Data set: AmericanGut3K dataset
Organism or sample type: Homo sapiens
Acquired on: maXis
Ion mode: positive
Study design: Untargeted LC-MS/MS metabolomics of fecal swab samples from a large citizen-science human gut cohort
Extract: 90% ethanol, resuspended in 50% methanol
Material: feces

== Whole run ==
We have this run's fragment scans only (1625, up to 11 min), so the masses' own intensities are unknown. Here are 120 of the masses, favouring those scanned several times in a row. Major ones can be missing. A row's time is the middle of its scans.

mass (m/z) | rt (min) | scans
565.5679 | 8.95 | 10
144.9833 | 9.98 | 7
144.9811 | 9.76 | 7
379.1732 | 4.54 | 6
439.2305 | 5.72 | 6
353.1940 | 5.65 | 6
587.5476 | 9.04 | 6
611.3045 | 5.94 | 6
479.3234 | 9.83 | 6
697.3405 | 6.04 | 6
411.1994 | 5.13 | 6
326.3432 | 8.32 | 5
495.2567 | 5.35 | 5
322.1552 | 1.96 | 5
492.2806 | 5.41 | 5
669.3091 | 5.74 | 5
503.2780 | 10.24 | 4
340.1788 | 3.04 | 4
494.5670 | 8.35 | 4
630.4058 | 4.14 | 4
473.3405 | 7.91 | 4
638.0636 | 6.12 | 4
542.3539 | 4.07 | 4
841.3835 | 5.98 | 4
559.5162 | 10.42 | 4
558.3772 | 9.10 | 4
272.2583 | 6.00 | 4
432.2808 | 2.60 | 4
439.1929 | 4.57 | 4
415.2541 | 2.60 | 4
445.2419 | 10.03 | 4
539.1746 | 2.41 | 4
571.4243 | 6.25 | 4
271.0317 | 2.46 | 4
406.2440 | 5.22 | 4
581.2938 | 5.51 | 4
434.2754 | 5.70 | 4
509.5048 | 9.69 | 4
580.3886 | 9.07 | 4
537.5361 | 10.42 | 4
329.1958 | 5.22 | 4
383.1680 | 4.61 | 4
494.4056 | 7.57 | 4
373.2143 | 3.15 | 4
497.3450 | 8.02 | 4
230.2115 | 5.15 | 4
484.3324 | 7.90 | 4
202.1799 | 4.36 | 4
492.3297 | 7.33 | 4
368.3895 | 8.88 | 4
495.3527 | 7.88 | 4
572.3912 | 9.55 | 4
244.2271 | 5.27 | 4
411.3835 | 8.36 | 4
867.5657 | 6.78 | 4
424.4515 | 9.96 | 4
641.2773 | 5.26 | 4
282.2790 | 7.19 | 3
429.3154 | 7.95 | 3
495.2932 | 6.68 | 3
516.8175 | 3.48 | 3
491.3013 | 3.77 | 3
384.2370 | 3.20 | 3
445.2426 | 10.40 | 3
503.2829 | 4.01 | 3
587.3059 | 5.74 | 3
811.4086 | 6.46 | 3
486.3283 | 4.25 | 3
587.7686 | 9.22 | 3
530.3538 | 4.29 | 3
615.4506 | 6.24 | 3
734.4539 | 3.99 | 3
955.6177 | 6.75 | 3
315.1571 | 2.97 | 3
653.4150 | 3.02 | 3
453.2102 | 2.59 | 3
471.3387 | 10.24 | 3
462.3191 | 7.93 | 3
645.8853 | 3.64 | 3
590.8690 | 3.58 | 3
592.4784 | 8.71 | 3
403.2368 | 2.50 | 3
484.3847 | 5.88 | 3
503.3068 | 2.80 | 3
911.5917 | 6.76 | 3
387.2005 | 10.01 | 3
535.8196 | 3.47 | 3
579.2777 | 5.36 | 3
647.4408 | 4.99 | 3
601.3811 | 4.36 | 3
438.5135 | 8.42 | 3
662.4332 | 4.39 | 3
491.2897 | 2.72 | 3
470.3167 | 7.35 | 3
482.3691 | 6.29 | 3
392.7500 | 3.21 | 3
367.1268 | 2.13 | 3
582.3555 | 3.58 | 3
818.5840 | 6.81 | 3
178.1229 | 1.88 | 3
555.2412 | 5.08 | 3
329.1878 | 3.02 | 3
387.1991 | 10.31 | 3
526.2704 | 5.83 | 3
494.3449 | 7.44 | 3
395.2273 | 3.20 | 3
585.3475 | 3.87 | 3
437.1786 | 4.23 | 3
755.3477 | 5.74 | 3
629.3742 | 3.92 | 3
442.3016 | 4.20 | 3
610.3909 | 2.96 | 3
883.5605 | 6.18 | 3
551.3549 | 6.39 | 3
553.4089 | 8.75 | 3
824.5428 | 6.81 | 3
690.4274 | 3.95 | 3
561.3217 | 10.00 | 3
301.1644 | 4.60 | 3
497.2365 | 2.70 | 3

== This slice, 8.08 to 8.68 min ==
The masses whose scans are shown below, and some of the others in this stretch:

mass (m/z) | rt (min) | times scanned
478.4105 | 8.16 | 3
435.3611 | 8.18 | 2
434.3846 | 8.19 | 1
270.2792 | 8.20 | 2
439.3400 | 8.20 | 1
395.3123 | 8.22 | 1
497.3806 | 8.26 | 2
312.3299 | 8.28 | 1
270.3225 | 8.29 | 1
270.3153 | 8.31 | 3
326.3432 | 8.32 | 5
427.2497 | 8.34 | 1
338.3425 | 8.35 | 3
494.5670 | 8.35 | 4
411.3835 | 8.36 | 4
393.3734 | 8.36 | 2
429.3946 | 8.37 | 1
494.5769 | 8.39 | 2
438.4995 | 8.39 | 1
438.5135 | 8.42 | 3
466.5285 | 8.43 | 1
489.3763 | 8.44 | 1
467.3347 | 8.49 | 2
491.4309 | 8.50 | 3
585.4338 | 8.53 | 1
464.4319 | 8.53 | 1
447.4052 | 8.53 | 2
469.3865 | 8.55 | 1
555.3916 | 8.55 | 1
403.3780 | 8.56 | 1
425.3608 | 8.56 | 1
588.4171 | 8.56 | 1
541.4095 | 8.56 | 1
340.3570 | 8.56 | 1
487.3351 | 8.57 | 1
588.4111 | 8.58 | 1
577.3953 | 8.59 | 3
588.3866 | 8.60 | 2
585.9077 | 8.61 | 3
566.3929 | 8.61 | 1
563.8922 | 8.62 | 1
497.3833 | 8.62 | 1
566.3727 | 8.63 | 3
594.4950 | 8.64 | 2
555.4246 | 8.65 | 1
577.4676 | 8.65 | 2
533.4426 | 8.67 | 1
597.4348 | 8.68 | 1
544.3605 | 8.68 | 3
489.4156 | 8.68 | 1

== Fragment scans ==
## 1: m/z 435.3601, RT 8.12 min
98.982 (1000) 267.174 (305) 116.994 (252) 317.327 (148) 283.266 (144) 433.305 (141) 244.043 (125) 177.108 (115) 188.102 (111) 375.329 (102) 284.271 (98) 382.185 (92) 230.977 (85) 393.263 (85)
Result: The ion is C24H52O4P+. This scan alone may not settle the call. Some main peaks are unassigned, so the spectrum may be mixed.

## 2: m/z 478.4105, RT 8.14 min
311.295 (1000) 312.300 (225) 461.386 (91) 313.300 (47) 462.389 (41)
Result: The ion is C26H56NO6+. Some main peaks are unassigned, so the spectrum may be mixed.

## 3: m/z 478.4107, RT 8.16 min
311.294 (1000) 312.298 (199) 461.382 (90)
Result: The ion is C26H56NO6+. Some main peaks are unassigned, so the spectrum may be mixed.

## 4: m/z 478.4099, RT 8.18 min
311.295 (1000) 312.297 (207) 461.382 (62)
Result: The ion is C26H56NO6+. Some main peaks are unassigned, so the spectrum may be mixed.

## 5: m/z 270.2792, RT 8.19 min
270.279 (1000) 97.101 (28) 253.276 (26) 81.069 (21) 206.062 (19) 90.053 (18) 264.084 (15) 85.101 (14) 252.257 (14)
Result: Peaks explained: 97.101 C7H13+, 85.101 C6H13+, 81.069 C6H9+. Ion formula probably C17H36NO+. Estimated probability 0.86.
Ranked candidates for C17H35NO [M+H]+: 9-nitrosoheptadecane, CCCCCCCCC(CCCCCCCC)N=O, p=8% | 1-aminoheptadec-3-en-2-ol, CCCCCCCCCCCCCC=CC(O)CN, p=4% | 5-nitrosoheptadecane, CCCCCCCCCCCCC(CCCC)N=O, p=4% | something else, p=84%

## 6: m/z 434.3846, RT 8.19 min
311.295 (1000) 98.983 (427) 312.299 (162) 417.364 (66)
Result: The ion is C24H52NO5+. Some main peaks are unassigned, so the spectrum may be mixed.

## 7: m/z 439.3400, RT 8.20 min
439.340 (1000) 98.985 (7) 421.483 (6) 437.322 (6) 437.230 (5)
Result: Ion formula probably C24H48NaO5+. Another ion of the same compound would help confirm this.

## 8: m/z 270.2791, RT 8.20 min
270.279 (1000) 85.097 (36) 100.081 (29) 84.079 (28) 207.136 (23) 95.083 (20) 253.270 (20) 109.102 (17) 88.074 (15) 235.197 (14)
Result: Ion formula probably C17H36NO+.

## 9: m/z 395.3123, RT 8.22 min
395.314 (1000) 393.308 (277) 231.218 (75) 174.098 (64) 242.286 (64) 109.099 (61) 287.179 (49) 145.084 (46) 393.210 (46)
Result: The ion is C22H44NaO4+. Another ion of the same compound would help confirm this.

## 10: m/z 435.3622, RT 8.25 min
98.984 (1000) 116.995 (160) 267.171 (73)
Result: Peaks explained: 267.171 C12H28O4P+, 98.984 H4O4P+. Tentatively Tris(2-ethylhexyl)phosphate, CCCCC(CC)COP(=O)(OCC(CC)CCCC)OCC(CC)CCCC (C24H51O4P, [M+H]+). Estimated probability 0.67. Class: Organic phosphoric acids and derivatives.
Ranked candidates for C24H51O4P [M+H]+: Tris(2-ethylhexyl)phosphate, CCCCC(CC)COP(=O)(OCC(CC)CCCC)OCC(CC)CCCC, p=67% | dodecyl dihexyl phosphate, CCCCCCCCCCCCOP(=O)(OCCCCCC)OCCCCCC, p=5% | something else, p=28%

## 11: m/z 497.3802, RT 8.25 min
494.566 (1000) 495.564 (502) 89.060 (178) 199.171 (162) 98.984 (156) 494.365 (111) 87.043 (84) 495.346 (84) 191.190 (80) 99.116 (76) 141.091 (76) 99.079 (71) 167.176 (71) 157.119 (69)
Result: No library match. Formula: undetermined. Low-mass fragments fit 141.091 C8H13O2+, 99.116 C7H15+, 89.060 C4H9O2+, 87.043 C4H7O2+.

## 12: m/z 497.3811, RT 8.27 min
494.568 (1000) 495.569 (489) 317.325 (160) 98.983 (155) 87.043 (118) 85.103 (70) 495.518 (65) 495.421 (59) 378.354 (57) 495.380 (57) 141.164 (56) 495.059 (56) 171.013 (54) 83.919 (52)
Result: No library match. Formula: undetermined. Low-mass fragments fit 141.164 C10H21+, 87.043 C4H7O2+.

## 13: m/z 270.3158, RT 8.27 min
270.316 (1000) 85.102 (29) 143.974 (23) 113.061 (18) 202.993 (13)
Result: The ion is C18H40N+.

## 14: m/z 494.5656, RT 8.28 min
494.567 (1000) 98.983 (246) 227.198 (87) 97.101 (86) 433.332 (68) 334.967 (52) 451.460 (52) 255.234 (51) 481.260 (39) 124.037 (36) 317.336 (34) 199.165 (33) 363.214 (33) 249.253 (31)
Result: Ion formula probably C34H72N+.

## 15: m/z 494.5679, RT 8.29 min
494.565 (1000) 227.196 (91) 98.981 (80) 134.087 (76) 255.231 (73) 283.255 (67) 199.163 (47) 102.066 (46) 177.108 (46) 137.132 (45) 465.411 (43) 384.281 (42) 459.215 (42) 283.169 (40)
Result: Ion formula probably C34H72N+. This scan alone may not settle the call.

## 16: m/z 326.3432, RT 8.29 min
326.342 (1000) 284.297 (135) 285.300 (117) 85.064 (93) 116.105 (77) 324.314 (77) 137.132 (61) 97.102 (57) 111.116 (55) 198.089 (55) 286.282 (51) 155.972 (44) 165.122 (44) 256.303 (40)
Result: Ion formula probably C21H44NO+. This scan alone may not settle the call.

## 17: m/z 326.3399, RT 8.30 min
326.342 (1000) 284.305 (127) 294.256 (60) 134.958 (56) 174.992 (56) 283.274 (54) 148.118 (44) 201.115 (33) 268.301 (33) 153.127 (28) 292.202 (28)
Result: Ion formula probably C21H44NO+. This scan alone may not settle the call.

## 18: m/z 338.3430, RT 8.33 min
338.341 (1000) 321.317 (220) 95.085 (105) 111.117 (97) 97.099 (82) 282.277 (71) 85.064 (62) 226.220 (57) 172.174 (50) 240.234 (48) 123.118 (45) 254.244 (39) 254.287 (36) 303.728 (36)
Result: Fragment formulas: 111.117 C8H15+, 95.085 C7H11+. Ion formula probably C22H44NO+.

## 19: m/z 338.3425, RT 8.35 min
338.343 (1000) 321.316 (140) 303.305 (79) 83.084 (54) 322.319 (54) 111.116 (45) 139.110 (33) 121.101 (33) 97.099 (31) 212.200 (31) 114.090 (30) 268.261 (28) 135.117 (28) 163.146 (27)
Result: Assigned ions: 321.316 C22H41O+, 303.305 C22H39+, 212.200 C13H26NO+, 121.101 C9H13+, 111.116 C8H15+, 83.084 C6H11+. Ion C22H44NO+, likely [M+H]+ of C22H43NO; structure open. Estimated probability 0.96. Class: Fatty Acyls.

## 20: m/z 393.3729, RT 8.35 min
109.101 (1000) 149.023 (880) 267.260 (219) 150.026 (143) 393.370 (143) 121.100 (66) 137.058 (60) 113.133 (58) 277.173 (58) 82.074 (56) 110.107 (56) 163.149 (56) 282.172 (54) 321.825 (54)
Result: The ion is C26H49O2+. This scan alone may not settle the call.

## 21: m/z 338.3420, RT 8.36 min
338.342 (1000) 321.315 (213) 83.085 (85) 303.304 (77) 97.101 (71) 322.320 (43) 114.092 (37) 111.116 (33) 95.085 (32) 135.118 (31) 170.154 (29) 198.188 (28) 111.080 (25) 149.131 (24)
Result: A weak lead: FA 22:1 amide, C22H43NO, [M+H]+. Estimated probability 0.50.

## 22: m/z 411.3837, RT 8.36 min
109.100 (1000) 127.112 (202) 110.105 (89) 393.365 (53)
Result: Fragments: 127.112 C8H15O+, 109.100 C8H13+. The ion is C26H51O3+. Estimated probability 1.00.

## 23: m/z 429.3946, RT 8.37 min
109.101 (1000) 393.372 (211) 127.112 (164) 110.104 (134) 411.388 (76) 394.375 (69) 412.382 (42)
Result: The ion is C26H53O4+. This scan alone may not settle the call. Estimated probability 0.91.

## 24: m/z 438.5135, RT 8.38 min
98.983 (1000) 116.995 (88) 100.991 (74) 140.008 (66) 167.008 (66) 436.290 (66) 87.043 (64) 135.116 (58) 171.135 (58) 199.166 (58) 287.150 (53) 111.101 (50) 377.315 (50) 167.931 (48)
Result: Reads as inorganic or metal-containing ion. This scan alone may not settle the call. Estimated probability 0.66.

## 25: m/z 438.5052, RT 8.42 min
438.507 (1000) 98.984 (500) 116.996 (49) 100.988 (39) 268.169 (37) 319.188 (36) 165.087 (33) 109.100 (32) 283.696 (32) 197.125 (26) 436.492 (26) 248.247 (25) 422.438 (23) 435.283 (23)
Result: Reads as inorganic or metal-containing ion. Estimated probability 0.80.

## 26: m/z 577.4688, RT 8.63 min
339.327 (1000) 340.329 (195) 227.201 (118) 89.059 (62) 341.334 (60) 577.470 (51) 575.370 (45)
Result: Assigned product ions: 339.327 C22H43O2+, 227.201 C14H27O2+. Ion C32H65O8+, likely [M+H]+ of C32H64O8; structure open. Estimated probability 0.90.
Ranked candidates for C32H64O8 [M+H]+: CCCCCCCCCCCCCCCCCCCC(=O)OCCOCCOCCOCCOCCOCCO (in silico), p=21% | something else, p=79%

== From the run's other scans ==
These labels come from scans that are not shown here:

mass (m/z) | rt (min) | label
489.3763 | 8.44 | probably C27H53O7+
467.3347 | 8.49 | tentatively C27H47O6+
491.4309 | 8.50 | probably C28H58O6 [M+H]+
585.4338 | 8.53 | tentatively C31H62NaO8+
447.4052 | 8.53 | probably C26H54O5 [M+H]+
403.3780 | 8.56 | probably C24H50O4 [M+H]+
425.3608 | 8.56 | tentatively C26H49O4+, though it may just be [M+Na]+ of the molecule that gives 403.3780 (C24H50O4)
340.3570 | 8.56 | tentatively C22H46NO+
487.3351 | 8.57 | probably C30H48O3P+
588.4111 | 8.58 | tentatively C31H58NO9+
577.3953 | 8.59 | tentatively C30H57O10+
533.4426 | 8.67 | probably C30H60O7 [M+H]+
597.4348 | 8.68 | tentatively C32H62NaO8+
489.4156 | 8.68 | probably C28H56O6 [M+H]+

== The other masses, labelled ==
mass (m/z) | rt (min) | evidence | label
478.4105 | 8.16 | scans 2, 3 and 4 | probably C26H56NO6+ (the spectrum may be mixed)
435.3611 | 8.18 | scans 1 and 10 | tentatively Tris(2-ethylhexyl)phosphate, C24H51O4P [M+H]+, usually a lab contaminant
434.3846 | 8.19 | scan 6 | probably C24H52NO5+ (the spectrum may be mixed)
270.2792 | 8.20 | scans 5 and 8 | tentatively C17H36NO+
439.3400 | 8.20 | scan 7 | tentatively C24H48NaO5+
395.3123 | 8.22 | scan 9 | probably C22H44NaO4+
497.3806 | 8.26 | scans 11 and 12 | no label
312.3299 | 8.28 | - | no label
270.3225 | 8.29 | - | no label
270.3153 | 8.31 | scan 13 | probably C18H40N+
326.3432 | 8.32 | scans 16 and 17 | tentatively C21H44NO+
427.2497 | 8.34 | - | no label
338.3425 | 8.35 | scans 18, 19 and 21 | tentatively FA 22:1 amide, C22H43NO [M+H]+, usually a lab contaminant
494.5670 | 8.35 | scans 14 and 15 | tentatively C34H72N+
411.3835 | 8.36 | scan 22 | C26H51O3+
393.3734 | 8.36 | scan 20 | probably C26H49O2+
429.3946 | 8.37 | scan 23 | probably C26H53O4+
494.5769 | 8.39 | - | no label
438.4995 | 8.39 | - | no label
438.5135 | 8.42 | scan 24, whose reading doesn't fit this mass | no label
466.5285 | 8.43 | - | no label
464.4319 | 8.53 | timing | probably [M+NH4]+ of the molecule that gives 447.4052 (C26H54O5)
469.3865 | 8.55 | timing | probably [M+Na]+ of the molecule that gives 447.4052 (C26H54O5)
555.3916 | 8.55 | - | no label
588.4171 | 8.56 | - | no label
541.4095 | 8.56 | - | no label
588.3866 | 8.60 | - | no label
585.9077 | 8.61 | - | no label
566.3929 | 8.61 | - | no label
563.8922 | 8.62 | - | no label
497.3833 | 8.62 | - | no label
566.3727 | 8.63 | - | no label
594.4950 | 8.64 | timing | probably [M+NH4]+ of the molecule that gives 577.4676 (C32H64O8)
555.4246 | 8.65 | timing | probably [M+Na]+ of the molecule that gives 533.4426 (C30H60O7)
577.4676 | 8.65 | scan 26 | probably C32H64O8 [M+H]+
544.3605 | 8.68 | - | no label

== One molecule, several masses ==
- At 8.53 min, 3 masses probably come from one molecule, C26H54O5: 447.4052 [M+H]+, 469.3865 [M+Na]+ and 464.4319 [M+NH4]+.
- At 8.65 min, 2 masses probably come from one molecule, C32H64O8: 577.4676 [M+H]+ and 594.4950 [M+NH4]+.
- At 8.67 min, 2 masses probably come from one molecule, C30H60O7: 533.4426 [M+H]+ and 555.4246 [M+Na]+.